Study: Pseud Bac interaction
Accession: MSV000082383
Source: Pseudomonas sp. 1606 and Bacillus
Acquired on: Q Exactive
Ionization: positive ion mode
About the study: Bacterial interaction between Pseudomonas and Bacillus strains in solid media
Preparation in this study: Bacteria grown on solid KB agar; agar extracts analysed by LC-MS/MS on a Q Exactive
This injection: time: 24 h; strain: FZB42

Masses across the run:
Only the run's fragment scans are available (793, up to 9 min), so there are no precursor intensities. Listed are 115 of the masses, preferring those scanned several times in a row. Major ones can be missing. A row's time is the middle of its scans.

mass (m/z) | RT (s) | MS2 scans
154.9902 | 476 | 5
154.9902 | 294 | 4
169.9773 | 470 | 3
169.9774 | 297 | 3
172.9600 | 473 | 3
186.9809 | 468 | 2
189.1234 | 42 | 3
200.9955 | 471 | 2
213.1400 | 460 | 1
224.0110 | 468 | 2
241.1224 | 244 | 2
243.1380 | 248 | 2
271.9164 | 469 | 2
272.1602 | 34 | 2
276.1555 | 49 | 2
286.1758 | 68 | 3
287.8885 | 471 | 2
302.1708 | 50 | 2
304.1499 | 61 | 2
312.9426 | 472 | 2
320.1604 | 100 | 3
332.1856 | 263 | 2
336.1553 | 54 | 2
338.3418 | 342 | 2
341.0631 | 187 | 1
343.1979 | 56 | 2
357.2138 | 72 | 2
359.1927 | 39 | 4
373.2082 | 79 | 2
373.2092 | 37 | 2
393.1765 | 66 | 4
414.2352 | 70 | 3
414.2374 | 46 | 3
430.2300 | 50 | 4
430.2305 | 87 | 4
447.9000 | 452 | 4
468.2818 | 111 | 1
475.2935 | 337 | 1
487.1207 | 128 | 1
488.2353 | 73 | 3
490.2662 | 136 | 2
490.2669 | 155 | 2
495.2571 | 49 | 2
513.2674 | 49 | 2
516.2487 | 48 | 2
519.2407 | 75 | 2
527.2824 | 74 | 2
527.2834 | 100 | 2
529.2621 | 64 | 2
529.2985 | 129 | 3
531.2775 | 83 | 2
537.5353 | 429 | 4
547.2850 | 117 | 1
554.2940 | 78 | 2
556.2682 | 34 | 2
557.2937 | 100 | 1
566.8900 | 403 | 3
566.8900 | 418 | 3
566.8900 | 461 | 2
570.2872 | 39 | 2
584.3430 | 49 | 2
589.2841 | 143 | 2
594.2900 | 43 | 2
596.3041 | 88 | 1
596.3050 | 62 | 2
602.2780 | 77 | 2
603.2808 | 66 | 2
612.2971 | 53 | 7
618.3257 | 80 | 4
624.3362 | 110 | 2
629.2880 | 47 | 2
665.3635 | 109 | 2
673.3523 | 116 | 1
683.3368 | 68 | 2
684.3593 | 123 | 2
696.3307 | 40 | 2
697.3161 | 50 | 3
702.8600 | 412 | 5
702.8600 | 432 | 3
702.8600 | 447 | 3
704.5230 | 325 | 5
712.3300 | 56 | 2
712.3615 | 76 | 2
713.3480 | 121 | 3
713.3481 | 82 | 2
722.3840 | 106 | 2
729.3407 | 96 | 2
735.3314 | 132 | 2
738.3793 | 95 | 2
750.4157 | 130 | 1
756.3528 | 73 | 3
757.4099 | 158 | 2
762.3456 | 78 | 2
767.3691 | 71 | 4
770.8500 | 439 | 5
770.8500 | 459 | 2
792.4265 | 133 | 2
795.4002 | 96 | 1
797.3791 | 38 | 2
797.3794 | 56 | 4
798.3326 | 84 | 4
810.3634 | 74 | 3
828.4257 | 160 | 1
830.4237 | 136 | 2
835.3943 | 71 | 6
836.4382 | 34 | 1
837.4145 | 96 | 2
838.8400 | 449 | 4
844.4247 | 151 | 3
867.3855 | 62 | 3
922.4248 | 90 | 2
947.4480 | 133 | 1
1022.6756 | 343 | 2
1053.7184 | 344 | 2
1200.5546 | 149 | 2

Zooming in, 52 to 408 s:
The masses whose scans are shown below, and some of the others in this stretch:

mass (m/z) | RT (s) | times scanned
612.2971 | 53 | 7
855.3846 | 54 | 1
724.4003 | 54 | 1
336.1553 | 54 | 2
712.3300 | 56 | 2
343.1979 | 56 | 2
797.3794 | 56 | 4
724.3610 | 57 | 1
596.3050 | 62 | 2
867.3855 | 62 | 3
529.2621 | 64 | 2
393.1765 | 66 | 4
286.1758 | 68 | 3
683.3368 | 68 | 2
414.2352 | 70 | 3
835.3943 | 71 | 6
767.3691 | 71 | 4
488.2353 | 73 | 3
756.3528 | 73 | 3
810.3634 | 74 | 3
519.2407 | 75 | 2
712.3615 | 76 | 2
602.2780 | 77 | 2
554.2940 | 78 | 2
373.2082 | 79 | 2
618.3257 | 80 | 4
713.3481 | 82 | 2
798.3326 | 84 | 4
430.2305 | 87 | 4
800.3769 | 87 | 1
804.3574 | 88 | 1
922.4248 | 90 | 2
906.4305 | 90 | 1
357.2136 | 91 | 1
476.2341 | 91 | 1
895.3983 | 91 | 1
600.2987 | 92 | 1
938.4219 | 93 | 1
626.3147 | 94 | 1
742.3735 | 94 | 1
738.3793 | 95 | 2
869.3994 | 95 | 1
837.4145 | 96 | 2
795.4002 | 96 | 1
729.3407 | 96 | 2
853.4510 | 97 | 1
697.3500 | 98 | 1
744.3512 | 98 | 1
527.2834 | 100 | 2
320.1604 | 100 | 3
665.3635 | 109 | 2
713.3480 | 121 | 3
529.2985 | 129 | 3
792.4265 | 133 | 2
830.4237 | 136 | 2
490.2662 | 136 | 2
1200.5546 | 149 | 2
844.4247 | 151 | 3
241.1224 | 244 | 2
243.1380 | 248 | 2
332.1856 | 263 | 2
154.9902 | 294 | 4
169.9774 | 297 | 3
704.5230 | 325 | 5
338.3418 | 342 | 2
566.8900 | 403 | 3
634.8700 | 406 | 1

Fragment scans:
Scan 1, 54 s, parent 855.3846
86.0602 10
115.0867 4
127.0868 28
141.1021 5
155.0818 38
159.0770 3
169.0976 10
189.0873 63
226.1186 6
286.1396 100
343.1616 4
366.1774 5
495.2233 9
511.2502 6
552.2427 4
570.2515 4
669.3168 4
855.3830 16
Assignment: By mass alone: 169.0976 C8H13N2O2+, 86.0602 C4H8NO+. No confident formula. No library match.

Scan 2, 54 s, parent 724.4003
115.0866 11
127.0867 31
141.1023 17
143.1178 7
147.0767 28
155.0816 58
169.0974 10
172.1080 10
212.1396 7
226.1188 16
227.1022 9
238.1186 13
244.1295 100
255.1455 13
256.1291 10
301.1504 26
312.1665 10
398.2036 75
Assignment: By mass alone: 172.1080 C7H14N3O2+, 169.0974 C8H13N2O2+, 147.0767 C5H11N2O3+, 143.1178 C7H15N2O+, 141.1023 C7H13N2O+, 115.0866 C5H11N2O+. No confident formula. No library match.

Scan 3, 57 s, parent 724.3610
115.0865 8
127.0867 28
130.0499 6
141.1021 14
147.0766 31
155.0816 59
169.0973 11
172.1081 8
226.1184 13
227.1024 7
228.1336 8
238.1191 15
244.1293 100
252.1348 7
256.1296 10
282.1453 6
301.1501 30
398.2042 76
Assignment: By mass alone: 172.1081 C7H14N3O2+, 169.0973 C8H13N2O2+, 147.0766 C5H11N2O3+, 130.0499 C5H8NO3+, 115.0865 C5H11N2O+. Ranked ion formulas (unconfirmed): C30H54N5O15+, score 0.10. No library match.

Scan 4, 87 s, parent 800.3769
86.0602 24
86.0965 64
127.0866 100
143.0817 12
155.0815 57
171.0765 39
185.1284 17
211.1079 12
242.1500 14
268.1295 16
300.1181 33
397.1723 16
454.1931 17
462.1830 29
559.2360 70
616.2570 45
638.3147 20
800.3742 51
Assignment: Ion formula probably C33H54N9O14+. A better scan would help confirm this. Confidence 0.73.
Assigned peaks:
- 86.0602: C4H8NO+
- 86.0965: C5H12N+
- 143.0817: C6H11N2O2+
- 171.0765: C7H11N2O3+
- 185.1284: C9H17N2O2+
- 211.1079: C10H15N2O3+
- 242.1500: C11H20N3O3+
- 559.2360: C22H35N6O11+
- 616.2570: C24H38N7O12+
- 800.3742: C33H54N9O14+ precursor

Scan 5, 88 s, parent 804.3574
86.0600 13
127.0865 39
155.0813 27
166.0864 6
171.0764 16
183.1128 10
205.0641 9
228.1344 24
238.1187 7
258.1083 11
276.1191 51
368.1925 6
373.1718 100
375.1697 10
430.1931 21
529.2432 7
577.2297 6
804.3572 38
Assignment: C32H54N9O13S+; most likely C32H53N9O13S as [M+H]+. No structure assigned. Confidence 0.75.
Assigned peaks:
- 86.0600: C4H8NO+
- 171.0764: C7H11N2O3+
- 804.3572: C32H54N9O13S+ precursor

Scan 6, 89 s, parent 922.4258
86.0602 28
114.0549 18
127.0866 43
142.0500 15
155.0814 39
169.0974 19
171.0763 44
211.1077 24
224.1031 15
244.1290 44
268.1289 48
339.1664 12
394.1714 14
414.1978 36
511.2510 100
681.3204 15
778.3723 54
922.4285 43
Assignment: C39H60N11O15+; most likely C39H59N11O15 as [M+H]+. No structure assigned. Confidence 0.75.
Possible structures for C39H59N11O15 [M+H]+ (probability):
- CC(NC(=O)C1CCCN1C(=O)CNC(=O)C1CC(O)CN1C(=O)C1CCCN1C(=O)CNC(=O)C1CC(O)CN1C(=O)C1CCCN1C(=O)CNC(=O)C(N)CO)C(=O)NCC(=O)O (in silico): 10%
- something else: 90%
Assigned peaks:
- 86.0602: C4H8NO+
- 114.0549: C5H8NO2+
- 142.0500: C6H8NO3+
- 169.0974: C8H13N2O2+
- 171.0763: C7H11N2O3+
- 211.1077: C10H15N2O3+
- 224.1031: C10H14N3O3+
- 244.1290: C10H18N3O4+
- 268.1289: C12H18N3O4+
- 922.4285: C39H60N11O15+ precursor

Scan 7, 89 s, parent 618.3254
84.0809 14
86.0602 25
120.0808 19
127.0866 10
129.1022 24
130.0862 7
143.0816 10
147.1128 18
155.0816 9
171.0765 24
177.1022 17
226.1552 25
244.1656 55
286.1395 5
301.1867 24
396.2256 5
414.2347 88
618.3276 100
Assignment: Likely NCCCCC(NC(=O)C1CCCN1C(=O)CNC(=O)C1CC(O)CN1C(=O)C(Cc1ccccc1)NC(=O)CN)C(=O)O or a close isomer (C29H43N7O8, [M+H]+). Confidence 0.75. Class: Carboxylic acids and derivatives.
Assigned peaks:
- 84.0809: C5H10N+
- 86.0602: C4H8NO+
- 120.0808: C8H10N+
- 129.1022: C6H13N2O+
- 130.0862: C6H12NO2+
- 143.0816: C6H11N2O2+
- 147.1128: C6H15N2O2+
- 171.0765: C7H11N2O3+
- 177.1022: C10H13N2O+
- 226.1552: C11H20N3O2+
- 244.1656: C11H22N3O3+
- 286.1395: C12H20N3O5+
- 301.1867: C13H25N4O4+
- 414.2347: C18H32N5O6+
- 618.3276: C29H44N7O8+ precursor

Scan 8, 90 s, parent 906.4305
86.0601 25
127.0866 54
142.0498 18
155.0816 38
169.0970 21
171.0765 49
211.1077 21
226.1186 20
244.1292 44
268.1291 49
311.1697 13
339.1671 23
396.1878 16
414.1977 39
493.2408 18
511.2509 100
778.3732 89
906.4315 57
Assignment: Ion formula probably C39H60N11O14+. Confidence 0.52.
Assigned peaks:
- 86.0601: C4H8NO+
- 142.0498: C6H8NO3+
- 169.0970: C8H13N2O2+
- 171.0765: C7H11N2O3+
- 211.1077: C10H15N2O3+
- 226.1186: C10H16N3O3+
- 244.1292: C10H18N3O4+
- 268.1291: C12H18N3O4+
- 906.4315: C39H60N11O14+ precursor

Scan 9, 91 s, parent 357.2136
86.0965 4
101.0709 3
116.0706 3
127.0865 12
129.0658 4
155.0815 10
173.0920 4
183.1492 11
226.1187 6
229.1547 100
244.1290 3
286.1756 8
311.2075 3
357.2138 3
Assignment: [M+H]+ of C16H28N4O5; a weak lead is CCC(C)C(NC(=O)C1CCCN1C(=O)CNC(=O)C(C)N)C(=O)O or something close to it. Confidence 0.52. Class: Polypeptides.
Possible structures for C16H28N4O5 [M+H]+ (probability):
- CCC(C)C(NC(=O)C1CCCN1C(=O)CNC(=O)C(C)N)C(=O)O: 34%
- CC(C)CC(NC(=O)C1CCCN1C(=O)CNC(=O)C(C)N)C(=O)O (in silico): 4%
- something else: 62%
Assigned peaks:
- 129.0658: C5H9N2O2+
- 183.1492: C10H19N2O+
- 226.1187: C10H16N3O3+
- 229.1547: C11H21N2O3+
- 286.1756: C13H24N3O4+
- 357.2138: C16H29N4O5+ precursor

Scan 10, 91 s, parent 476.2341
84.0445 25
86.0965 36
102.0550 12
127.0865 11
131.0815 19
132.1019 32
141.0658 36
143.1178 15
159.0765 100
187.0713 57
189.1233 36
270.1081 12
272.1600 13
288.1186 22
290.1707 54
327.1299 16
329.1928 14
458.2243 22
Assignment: Neutral losses: H2O to 458.2243. By mass alone: 159.0765 C6H11N2O3+, 143.1178 C7H15N2O+, 141.0658 C6H9N2O2+, 132.1019 C6H14NO2+, 131.0815 C5H11N2O2+, 102.0550 C4H8NO2+, 86.0965 C5H12N+, 84.0445 C4H6NO+. Commonly read as 86.0965 (leucine or isoleucine immonium), 84.0445 (glutamate or glutamine fragment), though other structures fit. No confident formula. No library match.

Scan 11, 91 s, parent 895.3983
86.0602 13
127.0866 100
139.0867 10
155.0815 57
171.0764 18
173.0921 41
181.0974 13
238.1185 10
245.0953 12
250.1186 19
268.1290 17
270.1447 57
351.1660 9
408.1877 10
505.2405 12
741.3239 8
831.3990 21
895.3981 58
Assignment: [M+H]+ of C38H58N10O13S; a weak lead is CSCCC(NC(=O)C1CCCN1C(=O)CNC(=O)C1CC(O)CN1C(=O)C1CCCN1C(=O)CNC(=O)C1CC(O)CN1C(=O)C1CCCN1C(=O)CN)C(=O)NCC(=O)O or something close to it. Confidence 0.52.
Assigned peaks:
- 86.0602: C4H8NO+
- 139.0867: C7H11N2O+
- 171.0764: C7H11N2O3+
- 173.0921: C7H13N2O3+
- 831.3990: C37H55N10O12+
- 895.3981: C38H59N10O13S+ precursor

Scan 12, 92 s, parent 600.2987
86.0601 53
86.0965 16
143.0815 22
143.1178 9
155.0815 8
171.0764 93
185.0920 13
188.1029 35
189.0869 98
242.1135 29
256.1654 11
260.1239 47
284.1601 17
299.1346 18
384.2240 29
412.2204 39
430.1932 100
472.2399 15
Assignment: C25H42N7O10+; most likely C25H41N7O10 as [M+H]+. No structure assigned. Confidence 0.81.
Assigned peaks:
- 86.0601: C4H8NO+
- 86.0965: C5H12N+
- 143.0815: C6H11N2O2+
- 143.1178: C7H15N2O+
- 171.0764: C7H11N2O3+
- 185.0920: C8H13N2O3+
- 188.1029: C7H14N3O3+
- 189.0869: C7H13N2O4+
- 242.1135: C10H16N3O4+
- 256.1654: C12H22N3O3+
- 260.1239: C10H18N3O5+
- 284.1601: C13H22N3O4+
- 412.2204: C18H30N5O6+
- 430.1932: C17H28N5O8+
- 472.2399: C20H34N5O8+

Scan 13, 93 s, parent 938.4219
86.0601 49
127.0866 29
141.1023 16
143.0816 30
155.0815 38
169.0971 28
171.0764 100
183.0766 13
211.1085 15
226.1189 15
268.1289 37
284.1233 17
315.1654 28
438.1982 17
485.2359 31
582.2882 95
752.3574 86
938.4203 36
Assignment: Ion formula probably C39H60N11O16+. Confidence 0.67.
Assigned peaks:
- 86.0601: C4H8NO+
- 141.1023: C7H13N2O+
- 143.0816: C6H11N2O2+
- 169.0971: C8H13N2O2+
- 171.0764: C7H11N2O3+
- 183.0766: C8H11N2O3+
- 211.1085: C10H15N2O3+
- 226.1189: C10H16N3O3+
- 268.1289: C12H18N3O4+
- 284.1233: C12H18N3O5+
- 938.4203: C39H60N11O16+ precursor

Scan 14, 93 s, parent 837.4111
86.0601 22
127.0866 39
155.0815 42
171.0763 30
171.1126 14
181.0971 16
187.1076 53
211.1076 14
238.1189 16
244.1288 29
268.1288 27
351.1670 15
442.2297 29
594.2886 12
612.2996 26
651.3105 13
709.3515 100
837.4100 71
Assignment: C36H57N10O13+; most likely C36H56N10O13 as [M+H]+. No structure assigned. Confidence 0.81.
Assigned peaks:
- 86.0601: C4H8NO+
- 171.0763: C7H11N2O3+
- 171.1126: C8H15N2O2+
- 181.0971: C9H13N2O2+
- 187.1076: C8H15N2O3+
- 211.1076: C10H15N2O3+
- 238.1189: C11H16N3O3+
- 244.1288: C10H18N3O4+
- 268.1288: C12H18N3O4+
- 837.4100: C36H57N10O13+ precursor

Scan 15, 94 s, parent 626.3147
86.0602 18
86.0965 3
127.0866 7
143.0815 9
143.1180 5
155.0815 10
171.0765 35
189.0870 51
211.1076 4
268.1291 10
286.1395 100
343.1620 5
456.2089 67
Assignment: Ion formula probably C27H44N7O10+. Confidence 0.66.
Assigned peaks:
- 86.0602: C4H8NO+
- 143.0815: C6H11N2O2+
- 143.1180: C7H15N2O+
- 171.0765: C7H11N2O3+
- 189.0870: C7H13N2O4+
- 268.1291: C12H18N3O4+
- 286.1395: C12H20N3O5+
- 343.1620: C14H23N4O6+
- 456.2089: C19H30N5O8+

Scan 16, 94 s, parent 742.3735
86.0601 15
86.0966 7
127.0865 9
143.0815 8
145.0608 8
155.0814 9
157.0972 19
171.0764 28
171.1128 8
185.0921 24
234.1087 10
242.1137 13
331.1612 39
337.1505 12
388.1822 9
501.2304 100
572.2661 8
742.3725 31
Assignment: By mass alone: 171.1128 C8H15N2O2+, 171.0764 C7H11N2O3+, 157.0972 C7H13N2O2+, 145.0608 C5H9N2O3+, 143.0815 C6H11N2O2+, 86.0966 C5H12N+, 86.0601 C4H8NO+. Ranked ion formulas (unconfirmed): C35H56N3O14+, score 0.08. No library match.

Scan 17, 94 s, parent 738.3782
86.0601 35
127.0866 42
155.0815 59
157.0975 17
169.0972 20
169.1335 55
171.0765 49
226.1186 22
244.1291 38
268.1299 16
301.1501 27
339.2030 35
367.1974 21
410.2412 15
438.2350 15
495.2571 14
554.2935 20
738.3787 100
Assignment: Ion formula probably C32H52N9O11+. Confidence 0.74.
Assigned peaks:
- 86.0601: C4H8NO+
- 157.0975: C7H13N2O2+
- 169.0972: C8H13N2O2+
- 169.1335: C9H17N2O+
- 171.0765: C7H11N2O3+
- 226.1186: C10H16N3O3+
- 244.1291: C10H18N3O4+
- 554.2935: C24H40N7O8+
- 738.3787: C32H52N9O11+ precursor

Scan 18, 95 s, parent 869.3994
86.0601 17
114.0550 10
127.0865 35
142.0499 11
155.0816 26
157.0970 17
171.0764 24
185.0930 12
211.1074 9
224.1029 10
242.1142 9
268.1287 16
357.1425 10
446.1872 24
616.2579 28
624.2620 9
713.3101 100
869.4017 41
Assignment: Ion formula probably C36H57N10O15+. Confidence 0.63.
Assigned peaks:
- 86.0601: C4H8NO+
- 114.0550: C5H8NO2+
- 142.0499: C6H8NO3+
- 157.0970: C7H13N2O2+
- 171.0764: C7H11N2O3+
- 185.0930: C8H13N2O3+
- 211.1074: C10H15N2O3+
- 224.1029: C10H14N3O3+
- 268.1287: C12H18N3O4+
- 357.1425: C15H17N8O3+
- 869.4017: C36H57N10O15+ precursor

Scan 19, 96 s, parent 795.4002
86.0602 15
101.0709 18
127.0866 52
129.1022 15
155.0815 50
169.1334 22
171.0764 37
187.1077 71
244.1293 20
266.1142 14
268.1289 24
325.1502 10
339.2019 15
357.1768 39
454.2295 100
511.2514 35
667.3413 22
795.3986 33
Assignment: Ion formula probably C34H55N10O12+. Confidence 0.59.
Assigned peaks:
- 86.0602: C4H8NO+
- 101.0709: C4H9N2O+
- 129.1022: C6H13N2O+
- 169.1334: C9H17N2O+
- 171.0764: C7H11N2O3+
- 187.1077: C8H15N2O3+
- 244.1293: C10H18N3O4+
- 268.1289: C12H18N3O4+
- 795.3986: C34H55N10O12+ precursor

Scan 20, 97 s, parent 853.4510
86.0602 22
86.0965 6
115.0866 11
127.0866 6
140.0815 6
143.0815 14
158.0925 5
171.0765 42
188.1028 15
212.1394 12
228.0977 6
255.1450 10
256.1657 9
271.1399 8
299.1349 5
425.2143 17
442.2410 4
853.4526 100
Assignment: Ion formula probably C36H61N12O12+. Confidence 0.63.
Assigned peaks:
- 86.0602: C4H8NO+
- 86.0965: C5H12N+
- 115.0866: C5H11N2O+
- 140.0815: C6H10N3O+
- 143.0815: C6H11N2O2+
- 158.0925: C6H12N3O2+
- 171.0765: C7H11N2O3+
- 188.1028: C7H14N3O3+
- 212.1394: C10H18N3O2+
- 228.0977: C9H14N3O4+
- 256.1657: C12H22N3O3+
- 853.4526: C36H61N12O12+ precursor

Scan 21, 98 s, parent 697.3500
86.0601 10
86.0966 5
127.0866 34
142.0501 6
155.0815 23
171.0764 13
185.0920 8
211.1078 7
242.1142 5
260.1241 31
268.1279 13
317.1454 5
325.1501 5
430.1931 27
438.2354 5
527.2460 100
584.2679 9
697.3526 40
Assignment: C30H49N8O11+; most likely C30H48N8O11 as [M+H]+. No structure assigned. Confidence 0.81. Class: Polypeptides.
Assigned peaks:
- 86.0601: C4H8NO+
- 86.0966: C5H12N+
- 142.0501: C6H8NO3+
- 171.0764: C7H11N2O3+
- 185.0920: C8H13N2O3+
- 211.1078: C10H15N2O3+
- 260.1241: C10H18N3O5+
- 430.1931: C17H28N5O8+
- 527.2460: C22H35N6O9+
- 584.2679: C24H38N7O10+
- 697.3526: C30H49N8O11+ precursor

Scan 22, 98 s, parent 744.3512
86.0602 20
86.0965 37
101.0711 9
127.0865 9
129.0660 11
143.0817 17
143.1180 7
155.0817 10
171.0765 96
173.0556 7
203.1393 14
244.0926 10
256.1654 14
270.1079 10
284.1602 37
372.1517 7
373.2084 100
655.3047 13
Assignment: Ion formula probably C30H50N9O13+. Confidence 0.58.
Assigned peaks:
- 86.0602: C4H8NO+
- 86.0965: C5H12N+
- 101.0711: C4H9N2O+
- 129.0660: C5H9N2O2+
- 143.0817: C6H11N2O2+
- 143.1180: C7H15N2O+
- 171.0765: C7H11N2O3+
- 173.0556: C6H9N2O4+
- 203.1393: C9H19N2O3+
- 244.0926: C9H14N3O5+
- 256.1654: C12H22N3O3+
- 270.1079: C11H16N3O5+
- 284.1602: C13H22N3O4+
- 655.3047: C27H43N8O11+

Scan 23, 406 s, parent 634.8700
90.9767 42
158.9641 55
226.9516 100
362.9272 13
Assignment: Likely inorganic or metal-containing ion. Confidence 0.80.

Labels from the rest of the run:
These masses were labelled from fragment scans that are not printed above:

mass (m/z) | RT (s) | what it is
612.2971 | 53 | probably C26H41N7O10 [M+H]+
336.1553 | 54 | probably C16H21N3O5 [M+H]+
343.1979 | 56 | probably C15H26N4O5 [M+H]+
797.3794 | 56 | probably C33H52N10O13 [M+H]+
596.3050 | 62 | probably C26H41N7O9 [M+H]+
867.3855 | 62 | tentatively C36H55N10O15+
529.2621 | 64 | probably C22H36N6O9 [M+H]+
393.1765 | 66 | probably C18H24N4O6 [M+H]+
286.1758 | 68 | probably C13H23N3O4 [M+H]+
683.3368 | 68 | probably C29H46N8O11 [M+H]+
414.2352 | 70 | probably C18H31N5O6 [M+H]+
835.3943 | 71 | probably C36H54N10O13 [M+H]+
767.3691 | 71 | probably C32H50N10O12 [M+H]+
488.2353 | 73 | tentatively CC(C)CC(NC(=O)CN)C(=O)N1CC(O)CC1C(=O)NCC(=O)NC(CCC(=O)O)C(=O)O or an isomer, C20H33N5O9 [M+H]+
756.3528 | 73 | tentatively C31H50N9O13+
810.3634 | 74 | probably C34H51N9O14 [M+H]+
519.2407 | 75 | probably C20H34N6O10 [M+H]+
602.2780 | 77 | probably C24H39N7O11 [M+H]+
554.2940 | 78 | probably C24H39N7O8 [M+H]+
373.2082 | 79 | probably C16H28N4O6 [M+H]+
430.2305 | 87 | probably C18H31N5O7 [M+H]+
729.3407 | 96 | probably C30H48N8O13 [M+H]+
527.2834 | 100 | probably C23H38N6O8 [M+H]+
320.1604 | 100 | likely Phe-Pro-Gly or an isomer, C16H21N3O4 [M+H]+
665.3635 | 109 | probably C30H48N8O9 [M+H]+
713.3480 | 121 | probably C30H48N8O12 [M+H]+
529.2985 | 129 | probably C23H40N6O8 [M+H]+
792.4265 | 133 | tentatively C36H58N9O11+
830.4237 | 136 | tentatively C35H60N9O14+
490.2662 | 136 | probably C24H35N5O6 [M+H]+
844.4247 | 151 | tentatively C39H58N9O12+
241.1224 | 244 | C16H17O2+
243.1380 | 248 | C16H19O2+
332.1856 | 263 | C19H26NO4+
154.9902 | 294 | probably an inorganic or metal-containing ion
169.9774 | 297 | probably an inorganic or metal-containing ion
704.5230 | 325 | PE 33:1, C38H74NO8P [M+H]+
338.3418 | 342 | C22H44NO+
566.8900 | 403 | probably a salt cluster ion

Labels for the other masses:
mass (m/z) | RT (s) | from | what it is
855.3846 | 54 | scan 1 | unknown
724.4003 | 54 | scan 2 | unknown
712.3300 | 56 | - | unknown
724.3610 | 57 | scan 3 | unknown
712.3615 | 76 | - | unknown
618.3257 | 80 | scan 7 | likely NCCCCC(NC(=O)C1CCCN1C(=O)CNC(=O)C1CC(O)CN1C(=O)C(Cc1ccccc1)NC(=O)CN)C(=O)O or an isomer, C29H43N7O8 [M+H]+
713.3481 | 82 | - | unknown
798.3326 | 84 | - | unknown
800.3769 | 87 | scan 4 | tentatively C33H54N9O14+
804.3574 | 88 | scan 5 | probably C32H53N9O13S [M+H]+
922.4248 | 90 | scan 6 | probably C39H59N11O15 [M+H]+
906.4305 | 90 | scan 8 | tentatively C39H60N11O14+
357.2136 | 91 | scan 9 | tentatively CCC(C)C(NC(=O)C1CCCN1C(=O)CNC(=O)C(C)N)C(=O)O or an isomer, C16H28N4O5 [M+H]+
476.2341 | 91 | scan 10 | unknown
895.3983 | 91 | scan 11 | tentatively CSCCC(NC(=O)C1CCCN1C(=O)CNC(=O)C1CC(O)CN1C(=O)C1CCCN1C(=O)CNC(=O)C1CC(O)CN1C(=O)C1CCCN1C(=O)CN)C(=O)NCC(=O)O or an isomer, C38H58N10O13S [M+H]+
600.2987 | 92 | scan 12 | probably C25H41N7O10 [M+H]+
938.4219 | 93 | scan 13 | tentatively C39H60N11O16+
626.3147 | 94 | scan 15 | tentatively C27H44N7O10+
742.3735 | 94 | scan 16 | unknown
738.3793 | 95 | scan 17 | tentatively C32H52N9O11+
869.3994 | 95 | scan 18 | tentatively C36H57N10O15+
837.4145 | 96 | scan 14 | probably C36H56N10O13 [M+H]+
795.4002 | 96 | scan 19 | tentatively C34H55N10O12+
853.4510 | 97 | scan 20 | tentatively C36H61N12O12+
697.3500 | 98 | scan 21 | probably C30H48N8O11 [M+H]+
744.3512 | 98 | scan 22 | tentatively C30H50N9O13+
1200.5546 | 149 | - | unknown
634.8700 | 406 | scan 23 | probably an inorganic or metal-containing ion